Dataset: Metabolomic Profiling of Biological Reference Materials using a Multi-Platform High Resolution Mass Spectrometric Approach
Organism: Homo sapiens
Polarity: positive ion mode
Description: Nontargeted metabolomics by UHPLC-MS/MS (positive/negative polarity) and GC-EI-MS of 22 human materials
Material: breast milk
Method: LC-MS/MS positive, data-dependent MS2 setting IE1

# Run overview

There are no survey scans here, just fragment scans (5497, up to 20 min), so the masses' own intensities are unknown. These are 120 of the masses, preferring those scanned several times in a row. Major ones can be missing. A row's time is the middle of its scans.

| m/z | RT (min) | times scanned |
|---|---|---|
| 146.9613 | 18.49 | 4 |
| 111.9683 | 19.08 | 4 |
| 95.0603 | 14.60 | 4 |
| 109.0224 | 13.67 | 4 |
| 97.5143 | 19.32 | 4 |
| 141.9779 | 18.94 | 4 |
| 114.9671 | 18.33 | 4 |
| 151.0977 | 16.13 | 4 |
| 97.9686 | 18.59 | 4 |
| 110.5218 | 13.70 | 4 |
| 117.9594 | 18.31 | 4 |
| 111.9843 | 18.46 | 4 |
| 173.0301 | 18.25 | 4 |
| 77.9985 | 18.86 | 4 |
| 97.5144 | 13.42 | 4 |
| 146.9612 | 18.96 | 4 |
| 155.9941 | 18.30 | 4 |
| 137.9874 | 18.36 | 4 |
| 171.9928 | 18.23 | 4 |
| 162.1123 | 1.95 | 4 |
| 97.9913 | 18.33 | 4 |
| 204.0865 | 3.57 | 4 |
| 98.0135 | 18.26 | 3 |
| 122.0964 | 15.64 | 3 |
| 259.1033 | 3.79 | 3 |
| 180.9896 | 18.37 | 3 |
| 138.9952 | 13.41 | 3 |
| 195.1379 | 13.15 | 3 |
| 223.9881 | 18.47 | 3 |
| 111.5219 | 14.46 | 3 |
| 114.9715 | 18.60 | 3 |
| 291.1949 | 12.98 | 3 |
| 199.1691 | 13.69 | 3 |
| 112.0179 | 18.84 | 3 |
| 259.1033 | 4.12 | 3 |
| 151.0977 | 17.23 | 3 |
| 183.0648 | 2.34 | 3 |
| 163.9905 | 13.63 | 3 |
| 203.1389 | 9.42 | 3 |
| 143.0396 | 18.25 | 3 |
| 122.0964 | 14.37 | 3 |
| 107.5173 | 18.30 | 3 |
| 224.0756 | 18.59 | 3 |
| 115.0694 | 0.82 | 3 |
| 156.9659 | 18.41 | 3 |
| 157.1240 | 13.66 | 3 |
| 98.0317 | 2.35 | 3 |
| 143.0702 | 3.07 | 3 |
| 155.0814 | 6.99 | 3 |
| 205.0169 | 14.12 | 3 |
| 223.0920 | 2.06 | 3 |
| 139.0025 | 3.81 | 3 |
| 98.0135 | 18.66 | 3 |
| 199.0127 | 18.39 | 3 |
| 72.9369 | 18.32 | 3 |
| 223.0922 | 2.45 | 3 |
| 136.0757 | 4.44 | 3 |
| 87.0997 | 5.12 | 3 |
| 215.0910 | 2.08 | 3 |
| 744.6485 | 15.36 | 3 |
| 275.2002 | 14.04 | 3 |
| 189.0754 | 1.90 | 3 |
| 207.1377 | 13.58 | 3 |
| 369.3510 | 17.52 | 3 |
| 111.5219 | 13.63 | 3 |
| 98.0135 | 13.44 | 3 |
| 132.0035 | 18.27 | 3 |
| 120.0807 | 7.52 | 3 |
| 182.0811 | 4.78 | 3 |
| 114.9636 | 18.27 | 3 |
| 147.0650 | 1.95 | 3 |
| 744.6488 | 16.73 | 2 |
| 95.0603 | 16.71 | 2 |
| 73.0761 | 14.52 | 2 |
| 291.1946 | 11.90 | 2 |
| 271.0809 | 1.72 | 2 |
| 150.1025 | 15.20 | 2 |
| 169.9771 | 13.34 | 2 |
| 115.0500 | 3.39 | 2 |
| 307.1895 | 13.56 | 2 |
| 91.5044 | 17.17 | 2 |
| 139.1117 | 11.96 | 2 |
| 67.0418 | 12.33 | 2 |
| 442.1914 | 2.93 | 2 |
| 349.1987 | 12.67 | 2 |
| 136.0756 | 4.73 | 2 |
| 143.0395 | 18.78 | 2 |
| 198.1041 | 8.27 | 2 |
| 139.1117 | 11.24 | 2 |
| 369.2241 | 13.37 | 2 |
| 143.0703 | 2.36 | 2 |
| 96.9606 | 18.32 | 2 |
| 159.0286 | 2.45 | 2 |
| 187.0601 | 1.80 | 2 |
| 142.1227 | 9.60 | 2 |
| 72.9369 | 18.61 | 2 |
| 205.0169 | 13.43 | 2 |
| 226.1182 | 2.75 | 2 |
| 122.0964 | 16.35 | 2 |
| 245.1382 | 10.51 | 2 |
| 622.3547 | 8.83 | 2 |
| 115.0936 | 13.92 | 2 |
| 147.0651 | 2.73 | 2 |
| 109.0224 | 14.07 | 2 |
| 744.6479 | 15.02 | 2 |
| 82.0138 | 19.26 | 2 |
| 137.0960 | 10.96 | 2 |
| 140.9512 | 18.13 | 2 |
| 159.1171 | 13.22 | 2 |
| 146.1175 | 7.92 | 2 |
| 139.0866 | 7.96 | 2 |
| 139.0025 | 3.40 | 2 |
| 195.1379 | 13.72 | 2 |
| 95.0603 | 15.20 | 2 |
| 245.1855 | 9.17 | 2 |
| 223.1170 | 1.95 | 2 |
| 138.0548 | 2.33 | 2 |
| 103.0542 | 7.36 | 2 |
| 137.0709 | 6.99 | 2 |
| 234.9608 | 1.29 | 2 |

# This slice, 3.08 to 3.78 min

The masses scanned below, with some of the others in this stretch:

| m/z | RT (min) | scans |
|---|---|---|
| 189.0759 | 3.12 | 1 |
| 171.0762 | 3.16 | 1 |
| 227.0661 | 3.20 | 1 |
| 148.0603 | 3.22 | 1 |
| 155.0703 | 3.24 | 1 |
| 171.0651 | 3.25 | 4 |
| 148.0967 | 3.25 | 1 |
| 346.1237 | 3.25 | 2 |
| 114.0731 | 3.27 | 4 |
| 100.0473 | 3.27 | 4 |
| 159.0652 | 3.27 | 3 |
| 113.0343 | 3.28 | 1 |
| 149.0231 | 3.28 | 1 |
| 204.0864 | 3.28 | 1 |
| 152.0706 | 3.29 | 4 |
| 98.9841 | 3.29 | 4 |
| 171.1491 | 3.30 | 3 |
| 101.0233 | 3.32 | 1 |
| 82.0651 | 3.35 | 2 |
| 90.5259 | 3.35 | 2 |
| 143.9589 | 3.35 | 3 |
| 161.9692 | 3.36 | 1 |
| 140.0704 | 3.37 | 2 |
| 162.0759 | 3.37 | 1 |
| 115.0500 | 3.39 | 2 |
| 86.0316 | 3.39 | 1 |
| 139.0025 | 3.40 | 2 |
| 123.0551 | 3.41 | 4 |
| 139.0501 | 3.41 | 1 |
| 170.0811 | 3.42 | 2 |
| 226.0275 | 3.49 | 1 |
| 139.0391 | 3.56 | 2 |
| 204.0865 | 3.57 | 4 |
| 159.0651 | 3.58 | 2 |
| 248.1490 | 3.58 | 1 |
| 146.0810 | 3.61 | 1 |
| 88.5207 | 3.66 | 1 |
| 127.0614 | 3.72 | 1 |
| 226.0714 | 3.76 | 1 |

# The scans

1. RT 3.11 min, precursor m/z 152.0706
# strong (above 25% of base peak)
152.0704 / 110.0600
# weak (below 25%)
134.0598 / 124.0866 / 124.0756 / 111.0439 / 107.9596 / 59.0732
Likely Acetaminophen, CC(=O)Nc1ccc(O)cc1 (C8H9NO2, [M+H]+). (p = 0.72).
Assigned peaks: 110.0600: C6H8NO+ (loss of C2H2O) | 152.0704: C8H10NO2+ precursor
Structure candidates for C8H9NO2 [M+H]+, most likely first: Acetaminophen, CC(=O)Nc1ccc(O)cc1 (72%) | none of these (28%)

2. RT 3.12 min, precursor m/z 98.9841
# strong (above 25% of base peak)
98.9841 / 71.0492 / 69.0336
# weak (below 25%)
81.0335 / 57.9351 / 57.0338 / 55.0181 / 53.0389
Unknown.

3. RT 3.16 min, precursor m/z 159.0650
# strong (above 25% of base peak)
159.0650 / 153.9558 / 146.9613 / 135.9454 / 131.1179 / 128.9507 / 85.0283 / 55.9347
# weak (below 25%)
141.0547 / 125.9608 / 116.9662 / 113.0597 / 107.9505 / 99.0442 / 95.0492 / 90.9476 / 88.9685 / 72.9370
Tentative composition C7H11O4+. Some main peaks are unassigned, so the spectrum may be mixed.

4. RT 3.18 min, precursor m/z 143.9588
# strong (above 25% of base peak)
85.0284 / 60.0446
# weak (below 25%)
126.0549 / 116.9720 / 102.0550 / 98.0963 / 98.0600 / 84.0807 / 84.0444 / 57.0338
Likely inorganic or metal-containing ion. This scan alone may not settle the call. (p = 0.78)

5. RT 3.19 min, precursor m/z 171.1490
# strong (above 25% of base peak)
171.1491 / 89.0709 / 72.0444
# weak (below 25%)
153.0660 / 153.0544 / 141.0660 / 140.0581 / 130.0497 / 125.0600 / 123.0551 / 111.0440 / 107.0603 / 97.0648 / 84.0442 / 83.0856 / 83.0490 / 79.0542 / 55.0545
C9H19N2O+; most likely C9H18N2O as [M+H]+. No structure assigned. (p = 0.89).
Assigned peaks: 55.0545: C4H7+ (loss of C5H12N2O) | 72.0444: C3H6NO+ (loss of C6H13N) | 79.0542: C6H7+ | 83.0490: C5H7O+ (loss of C4H12N2) | 83.0856: C6H11+ (loss of C3H8N2O) | 84.0442: C4H6NO+ (loss of C5H13N) | 89.0709: C3H9N2O+ (loss of C6H10) | 97.0648: C6H9O+ (loss of C3H10N2) | 171.1491: C9H19N2O+ precursor

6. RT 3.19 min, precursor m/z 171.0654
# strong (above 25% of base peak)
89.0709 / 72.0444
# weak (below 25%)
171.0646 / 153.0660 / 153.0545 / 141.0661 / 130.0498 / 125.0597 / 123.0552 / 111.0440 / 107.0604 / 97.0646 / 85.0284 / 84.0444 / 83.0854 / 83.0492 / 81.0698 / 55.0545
C8H11O4+; most likely C8H10O4 as [M+H]+. No structure assigned.

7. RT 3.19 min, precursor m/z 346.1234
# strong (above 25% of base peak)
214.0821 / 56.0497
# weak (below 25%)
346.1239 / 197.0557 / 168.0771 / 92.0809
[M+H]+ of C13H19N3O8; best candidate, uncertain: 3-(3-amino-3-carboxypropyl)uridine, NC(CCn1c(=O)ccn(C2OC(CO)C(O)C2O)c1=O)C(=O)O. (p = 0.66).
Assigned peaks: 56.0497: C3H6N+ | 168.0771: C7H10N3O2+ (loss of C6H10O6) | 197.0557: C8H9N2O4+ (loss of C5H11NO4) | 214.0821: C8H12N3O4+ (loss of C5H8O4) | 346.1239: C13H20N3O8+ precursor
Structure candidates for C13H19N3O8 [M+H]+, most likely first: 3-(3-amino-3-carboxypropyl)uridine, NC(CCn1c(=O)ccn(C2OC(CO)C(O)C2O)c1=O)C(=O)O (66%) | none of these (34%)

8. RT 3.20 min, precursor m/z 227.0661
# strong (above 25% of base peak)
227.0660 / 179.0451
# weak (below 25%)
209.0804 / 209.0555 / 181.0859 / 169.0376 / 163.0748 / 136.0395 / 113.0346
Likely O=c1ccn2c(n1)OC1C(O)C(CO)OC12 or a close isomer (C9H10N2O5, [M+H]+). (p = 0.75).
Assigned peaks: 136.0395: C7H6NO2+ (loss of C2H5NO3) | 179.0451: C8H7N2O3+ (loss of CH4O2) | 209.0555: C9H9N2O4+ (loss of H2O) | 227.0660: C9H11N2O5+ precursor
Structure candidates, most likely first: O=c1ccn2c(n1)OC1C(O)C(CO)OC12 as [M+H]+ (42%) | O=c1ccn2c(n1)OC1C(CO)OC2C1O as [M+H]+ (13%) | Pseudouridine, O=c1[nH]cc(C2OC(CO)C(O)C2O)c(=O)[nH]1 as [M+H-H2O]+ (5%) | O=c1ncc2c([nH]1)OC1C2OC(CO)C1O as [M+H]+ (4%) | none of these (36%)

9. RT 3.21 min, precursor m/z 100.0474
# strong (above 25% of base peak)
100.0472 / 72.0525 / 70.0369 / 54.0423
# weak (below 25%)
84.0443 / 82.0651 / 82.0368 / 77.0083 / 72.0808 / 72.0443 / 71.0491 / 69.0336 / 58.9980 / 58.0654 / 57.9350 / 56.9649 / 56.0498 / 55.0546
Ion formula C5H7O2+; adduct and structure open. The selected precursor is its M+1 isotope peak.

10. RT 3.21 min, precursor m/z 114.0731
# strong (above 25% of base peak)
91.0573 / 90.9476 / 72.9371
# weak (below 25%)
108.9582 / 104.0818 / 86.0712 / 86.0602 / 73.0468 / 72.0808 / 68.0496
No confident match or formula.

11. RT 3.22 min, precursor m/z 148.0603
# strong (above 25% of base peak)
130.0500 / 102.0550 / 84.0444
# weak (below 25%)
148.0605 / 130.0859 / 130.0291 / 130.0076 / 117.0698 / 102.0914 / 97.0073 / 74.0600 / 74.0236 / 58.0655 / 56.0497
Likely glutamic acid, NC(CCC(=O)O)C(=O)O (C5H9NO4, [M+H]+). (p = 0.89).
Assigned peaks: 56.0497: C3H6N+ (loss of C2H4O4) | 58.0655: C3H8N+ (loss of C2H2O4) | 74.0236: C2H4NO2+ (loss of C3H6O2) | 74.0600: C3H8NO+ (loss of C2H2O3) | 84.0444: C4H6NO+ (loss of CH2O2 + H2O) | 102.0550: C4H8NO2+ (loss of CH2O2) | 130.0500: C5H8NO3+ (loss of H2O) | 148.0605: C5H10NO4+ precursor
Structure candidates for C5H9NO4 [M+H]+, most likely first: glutamic acid, NC(CCC(=O)O)C(=O)O (89%) | none of these (11%)

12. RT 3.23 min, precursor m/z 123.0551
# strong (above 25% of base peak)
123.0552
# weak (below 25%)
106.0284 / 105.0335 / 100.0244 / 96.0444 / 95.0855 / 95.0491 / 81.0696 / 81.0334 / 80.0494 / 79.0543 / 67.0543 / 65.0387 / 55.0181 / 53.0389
Ion formula C6H7N2O+; adduct and structure open. (p = 1.00).
Assigned peaks: 53.0389: C4H5+ (loss of C2H2N2O) | 55.0181: C3H3O+ (loss of C3H4N2) | 65.0387: C5H5+ (loss of CH2N2O) | 67.0543: C5H7+ (loss of CN2O) | 80.0494: C5H6N+ (loss of HNCO) | 81.0334: C5H5O+ (loss of CH2N2) | 96.0444: C5H6NO+ (loss of HCN) | 106.0284: C6H4NO+ (loss of NH3) | 123.0552: C6H7N2O+ precursor

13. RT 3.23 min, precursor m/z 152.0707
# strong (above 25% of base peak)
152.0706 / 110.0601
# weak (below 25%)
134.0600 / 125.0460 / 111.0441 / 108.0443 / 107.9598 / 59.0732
Ion formula C8H10NO2+; adduct and structure open. (p = 1.00).
Assigned peaks: 110.0601: C6H8NO+ (loss of C2H2O) | 134.0600: C8H8NO+ (loss of H2O) | 152.0706: C8H10NO2+ precursor

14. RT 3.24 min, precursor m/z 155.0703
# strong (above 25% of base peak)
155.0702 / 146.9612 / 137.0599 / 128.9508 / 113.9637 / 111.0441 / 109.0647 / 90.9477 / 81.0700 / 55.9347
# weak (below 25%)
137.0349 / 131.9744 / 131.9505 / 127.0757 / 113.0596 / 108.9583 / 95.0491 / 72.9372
Ion formula C8H11O3+; adduct and structure open.

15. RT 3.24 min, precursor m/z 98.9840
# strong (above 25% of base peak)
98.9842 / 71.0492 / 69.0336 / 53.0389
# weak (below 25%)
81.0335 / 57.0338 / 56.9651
Unassigned.

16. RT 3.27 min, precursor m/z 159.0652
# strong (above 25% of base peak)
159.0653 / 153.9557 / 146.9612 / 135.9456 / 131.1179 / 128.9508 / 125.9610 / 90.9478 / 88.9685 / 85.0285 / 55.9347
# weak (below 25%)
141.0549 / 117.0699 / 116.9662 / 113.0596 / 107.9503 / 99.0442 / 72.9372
Tentative composition C7H11O4+. Some main peaks are unassigned, so the spectrum may be mixed.

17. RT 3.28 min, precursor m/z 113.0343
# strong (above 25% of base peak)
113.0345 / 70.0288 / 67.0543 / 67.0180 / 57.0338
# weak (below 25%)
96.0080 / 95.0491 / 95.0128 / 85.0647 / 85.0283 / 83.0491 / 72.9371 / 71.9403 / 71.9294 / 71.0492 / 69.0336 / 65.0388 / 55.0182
Likely Uracil, O=c1cc[nH]c(=O)[nH]1 (C4H4N2O2, [M+H]+).

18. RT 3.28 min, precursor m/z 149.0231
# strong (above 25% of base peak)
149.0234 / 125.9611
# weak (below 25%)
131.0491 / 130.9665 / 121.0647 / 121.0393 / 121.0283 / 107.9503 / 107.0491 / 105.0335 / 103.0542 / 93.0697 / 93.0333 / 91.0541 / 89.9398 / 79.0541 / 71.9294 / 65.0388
Likely inorganic or metal-containing ion. (p = 0.80)

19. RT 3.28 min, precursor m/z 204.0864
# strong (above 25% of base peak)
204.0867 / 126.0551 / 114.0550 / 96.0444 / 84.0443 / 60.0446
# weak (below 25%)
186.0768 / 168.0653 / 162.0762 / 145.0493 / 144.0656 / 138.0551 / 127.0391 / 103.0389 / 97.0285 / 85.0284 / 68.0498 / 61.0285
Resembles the [M+H-H2O]+ spectrum of Glucosamine (NC1C(O)OC(CO)C(O)C1O, m/z 162.0761); the precursor differs by +C2H2O. (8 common, 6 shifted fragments) That gives C8H14NO5+. The link is tentative.
Assigned peaks: 60.0446: C2H6NO+ (loss of C6H8O4) | 61.0285: C2H5O2+ (loss of C6H9NO3) | 68.0498: C4H6N+ (loss of C4H8O5) | 84.0443: C4H6NO+ (loss of C4H8O4) | 85.0284: C4H5O2+ (loss of C4H9NO3) | 96.0444: C5H6NO+ (loss of C3H8O4) | 97.0285: C5H5O2+ (loss of C3H9NO3) | 103.0389: C4H7O3+ (loss of C4H7NO2) | 114.0550: C5H8NO2+ (loss of C3H6O3) | 126.0551: C6H8NO2+ (loss of C2H6O3) | 127.0391: C6H7O3+ (loss of C2H7NO2) | 138.0551: C7H8NO2+ | 144.0656: C6H10NO3+ (loss of C2H4O2) | 145.0493: C6H9O4+ (loss of C2H5NO) | 162.0762: C6H12NO4+ (loss of C2H2O) | 168.0653: C8H10NO3+ (loss of 2 H2O) | 186.0768: C8H12NO4+ (loss of H2O) | 204.0867: C8H14NO5+ precursor

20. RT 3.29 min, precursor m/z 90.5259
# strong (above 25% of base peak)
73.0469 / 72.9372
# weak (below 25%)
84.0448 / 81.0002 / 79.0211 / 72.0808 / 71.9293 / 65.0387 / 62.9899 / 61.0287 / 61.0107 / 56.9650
No annotation.

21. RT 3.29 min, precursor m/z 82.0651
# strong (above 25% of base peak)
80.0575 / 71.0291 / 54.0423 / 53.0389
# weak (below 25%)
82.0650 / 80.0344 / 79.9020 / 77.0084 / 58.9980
Tentative composition C5H8N+.

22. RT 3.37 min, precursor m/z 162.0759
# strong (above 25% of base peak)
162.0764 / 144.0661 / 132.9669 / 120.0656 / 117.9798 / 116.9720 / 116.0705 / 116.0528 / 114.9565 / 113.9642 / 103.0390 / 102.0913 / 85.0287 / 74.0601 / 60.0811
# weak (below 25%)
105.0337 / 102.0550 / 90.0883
C6H12NO4+; most likely C6H11NO4 as [M+H]+. No structure assigned. (p = 0.90).
Assigned peaks: 60.0811: C3H10N+ (loss of C3H2O4) | 74.0601: C3H8NO+ (loss of C3H4O3) | 85.0287: C4H5O2+ (loss of C2H7NO2) | 102.0550: C4H8NO2+ (loss of C2H4O2) | 103.0390: C4H7O3+ (loss of C2H5NO) | 116.0705: C5H10NO2+ (loss of CH2O2) | 120.0656: C4H10NO3+ (loss of C2H2O) | 144.0661: C6H10NO3+ (loss of H2O) | 162.0764: C6H12NO4+ precursor
Structure candidates for C6H11NO4 [M+H]+, most likely first: N-acetyl-threonine, CC(=O)NC(C(=O)O)C(C)O (36%) | none of these (64%)

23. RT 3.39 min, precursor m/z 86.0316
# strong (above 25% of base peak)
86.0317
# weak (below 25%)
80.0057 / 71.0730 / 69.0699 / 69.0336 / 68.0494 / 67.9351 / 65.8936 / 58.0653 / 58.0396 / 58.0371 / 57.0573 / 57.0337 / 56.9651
Ion formula C4H5O2+; adduct and structure open. The selected precursor is its M+1 isotope peak.

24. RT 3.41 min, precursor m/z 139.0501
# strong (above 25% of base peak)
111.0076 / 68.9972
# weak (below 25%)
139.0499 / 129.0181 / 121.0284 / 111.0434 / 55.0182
C6H7N2O2+; most likely C6H6N2O2 as [M+H]+. No structure assigned. (p = 0.95).
Assigned peaks: 55.0182: C3H3O+ (loss of C3H4N2O) | 68.9972: C3HO2+ (loss of C3H6N2) | 139.0499: C6H7N2O2+ precursor
Structure candidates for C6H6N2O2 [M+H]+, most likely first: 2-aminonicotinic acid, Nc1ncccc1C(=O)O (10%) | Urocanic acid, O=C(O)C=Cc1cnc[nH]1 (10%) | 2-methanimidoyl-1H-pyrrole-3-carboxylic acid, N=Cc1[nH]ccc1C(=O)O (4%) | 1H-diazepine-4-carboxylic acid, O=C(O)C1=CC=CNN=C1 (4%) | 1H-1,4-diazepine-6-carboxylic acid, O=C(O)C1=CNC=CN=C1 (4%) | none of these (68%)

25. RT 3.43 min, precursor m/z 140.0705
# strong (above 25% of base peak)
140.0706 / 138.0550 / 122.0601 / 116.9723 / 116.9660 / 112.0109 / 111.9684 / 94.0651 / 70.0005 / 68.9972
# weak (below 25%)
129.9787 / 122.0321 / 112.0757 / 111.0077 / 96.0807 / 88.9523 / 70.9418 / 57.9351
Ion formula C7H10NO2+; adduct and structure open.

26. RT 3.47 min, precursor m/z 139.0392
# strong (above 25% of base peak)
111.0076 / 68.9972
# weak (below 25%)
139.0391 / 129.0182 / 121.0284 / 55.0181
Ion formula C7H7O3+; adduct and structure open. (p = 0.99).
Assigned peaks: 55.0181: C3H3O+ (loss of C4H4O2) | 68.9972: C3HO2+ (loss of C4H6O) | 111.0076: C5H3O3+ (loss of C2H4) | 121.0284: C7H5O2+ (loss of H2O) | 139.0391: C7H7O3+ precursor

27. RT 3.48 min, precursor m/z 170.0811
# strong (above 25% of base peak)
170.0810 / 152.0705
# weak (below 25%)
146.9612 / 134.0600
[M+H]+ of C8H11NO3: pyridoxine, Cc1ncc(CO)c(CO)c1O. (p = 0.90). Likely class: Pyridines and derivatives.
Assigned peaks: 134.0600: C8H8NO+ (loss of 2 H2O) | 152.0705: C8H10NO2+ (loss of H2O) | 170.0810: C8H12NO3+ precursor
Structure candidates for C8H11NO3 [M+H]+, most likely first: pyridoxine, Cc1ncc(CO)c(CO)c1O (90%) | none of these (10%)

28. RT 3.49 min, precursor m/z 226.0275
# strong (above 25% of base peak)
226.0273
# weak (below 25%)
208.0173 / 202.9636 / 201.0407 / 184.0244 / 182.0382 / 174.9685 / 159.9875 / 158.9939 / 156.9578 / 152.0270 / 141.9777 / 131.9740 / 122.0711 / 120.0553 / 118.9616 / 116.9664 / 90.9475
Losses from the precursor: H2O to 208.0173, CO2 to 182.0382, C2H2O3 to 152.0270. Small ions: 122.0711 C6H8N3+, 120.0553 C6H6N3+.

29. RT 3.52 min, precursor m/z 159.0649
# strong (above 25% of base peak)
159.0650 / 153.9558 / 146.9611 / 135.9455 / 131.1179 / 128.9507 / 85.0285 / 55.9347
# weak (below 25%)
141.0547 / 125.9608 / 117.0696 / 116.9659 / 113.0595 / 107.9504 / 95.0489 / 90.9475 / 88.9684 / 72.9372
Tentative composition C7H11O4+. Some main peaks are unassigned, so the spectrum may be mixed.

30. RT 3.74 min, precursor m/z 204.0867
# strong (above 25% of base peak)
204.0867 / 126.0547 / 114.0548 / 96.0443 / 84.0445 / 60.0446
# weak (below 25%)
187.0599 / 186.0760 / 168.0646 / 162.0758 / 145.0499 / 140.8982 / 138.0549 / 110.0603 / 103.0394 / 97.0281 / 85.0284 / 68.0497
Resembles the [M+H-H2O]+ spectrum of Glucosamine (NC1C(O)OC(CO)C(O)C1O, m/z 162.0761); the precursor differs by +C2H2O. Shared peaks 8, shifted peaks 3. Ion formula C8H14NO5+. The scaffold is a hypothesis.
Assigned peaks: 60.0446: C2H6NO+ (loss of C6H8O4) | 68.0497: C4H6N+ (loss of C4H8O5) | 84.0445: C4H6NO+ (loss of C4H8O4) | 85.0284: C4H5O2+ (loss of C4H9NO3) | 96.0443: C5H6NO+ (loss of C3H8O4) | 97.0281: C5H5O2+ (loss of C3H9NO3) | 103.0394: C4H7O3+ (loss of C4H7NO2) | 110.0603: C6H8NO+ (loss of C2H6O4) | 114.0548: C5H8NO2+ (loss of C3H6O3) | 126.0547: C6H8NO2+ (loss of C2H6O3) | 138.0549: C7H8NO2+ | 145.0499: C6H9O4+ (loss of C2H5NO) | 162.0758: C6H12NO4+ (loss of C2H2O) | 168.0646: C8H10NO3+ (loss of 2 H2O) | 186.0760: C8H12NO4+ (loss of H2O) | 187.0599: C8H11O5+ (loss of NH3) | 204.0867: C8H14NO5+ precursor

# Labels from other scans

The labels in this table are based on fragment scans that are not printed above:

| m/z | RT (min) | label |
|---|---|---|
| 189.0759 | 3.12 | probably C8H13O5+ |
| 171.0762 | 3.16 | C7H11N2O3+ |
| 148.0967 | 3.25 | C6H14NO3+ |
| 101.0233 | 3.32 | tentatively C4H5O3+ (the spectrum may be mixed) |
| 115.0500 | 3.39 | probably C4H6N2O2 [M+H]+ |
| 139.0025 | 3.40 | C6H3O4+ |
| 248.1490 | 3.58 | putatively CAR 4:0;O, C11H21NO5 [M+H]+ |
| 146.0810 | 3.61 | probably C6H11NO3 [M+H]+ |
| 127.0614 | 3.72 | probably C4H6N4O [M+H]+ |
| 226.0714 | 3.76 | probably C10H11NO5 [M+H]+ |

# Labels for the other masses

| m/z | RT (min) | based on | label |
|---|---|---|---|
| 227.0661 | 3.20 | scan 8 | likely O=c1ccn2c(n1)OC1C(O)C(CO)OC12 or an isomer, C9H10N2O5 [M+H]+ |
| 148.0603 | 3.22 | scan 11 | likely glutamic acid, C5H9NO4 [M+H]+ |
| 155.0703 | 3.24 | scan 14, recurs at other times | probably C8H11O3+ (perhaps background, or a peak's tail) |
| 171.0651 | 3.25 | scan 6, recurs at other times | probably C8H10O4 [M+H]+ (perhaps background, or a peak's tail) |
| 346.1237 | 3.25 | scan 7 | tentatively 3-(3-amino-3-carboxypropyl)uridine, C13H19N3O8 [M+H]+ |
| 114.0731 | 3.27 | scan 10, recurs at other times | unknown (perhaps background, or a peak's tail) |
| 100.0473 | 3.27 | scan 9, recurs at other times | perhaps an isotope peak of C5H7O2+ (perhaps background, or a peak's tail) |
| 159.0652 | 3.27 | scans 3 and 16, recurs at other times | tentatively C7H11O4+ (the spectrum may be mixed) (perhaps background, or a peak's tail) |
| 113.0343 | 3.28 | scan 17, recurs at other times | likely Uracil, C4H4N2O2 [M+H]+ (perhaps background, or a peak's tail) |
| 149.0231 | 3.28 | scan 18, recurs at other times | probably an inorganic or metal-containing ion (perhaps background, or a peak's tail) |
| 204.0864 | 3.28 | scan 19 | C8H14NO5+ |
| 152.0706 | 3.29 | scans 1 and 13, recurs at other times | likely Acetaminophen, C8H9NO2 [M+H]+ (perhaps background, or a peak's tail) |
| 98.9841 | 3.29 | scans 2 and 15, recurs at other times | unknown (perhaps background, or a peak's tail) |
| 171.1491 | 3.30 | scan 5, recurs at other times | probably C9H18N2O [M+H]+ (perhaps background, or a peak's tail) |
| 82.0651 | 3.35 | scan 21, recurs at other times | tentatively C5H8N+ (perhaps background, or a peak's tail) |
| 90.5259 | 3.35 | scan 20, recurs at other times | unknown (perhaps background, or a peak's tail) |
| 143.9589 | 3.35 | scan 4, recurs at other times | probably an inorganic or metal-containing ion (perhaps background, or a peak's tail) |
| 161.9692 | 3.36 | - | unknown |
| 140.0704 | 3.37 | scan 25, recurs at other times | probably C7H10NO2+ (perhaps background, or a peak's tail) |
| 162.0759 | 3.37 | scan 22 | probably C6H11NO4 [M+H]+ |
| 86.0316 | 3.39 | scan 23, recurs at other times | perhaps an isotope peak of C4H5O2+ (perhaps background, or a peak's tail) |
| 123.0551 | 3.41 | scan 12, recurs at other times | C6H7N2O+ (perhaps background, or a peak's tail) |
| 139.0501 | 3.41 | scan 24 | probably C6H6N2O2 [M+H]+ |
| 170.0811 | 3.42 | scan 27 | pyridoxine, C8H11NO3 [M+H]+ |
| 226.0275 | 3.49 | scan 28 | unknown |
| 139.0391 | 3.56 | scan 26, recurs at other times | C7H7O3+ (perhaps background, or a peak's tail) |
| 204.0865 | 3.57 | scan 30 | C8H14NO5+ |
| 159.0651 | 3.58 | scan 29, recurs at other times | tentatively C7H11O4+ (the spectrum may be mixed) (perhaps background, or a peak's tail) |
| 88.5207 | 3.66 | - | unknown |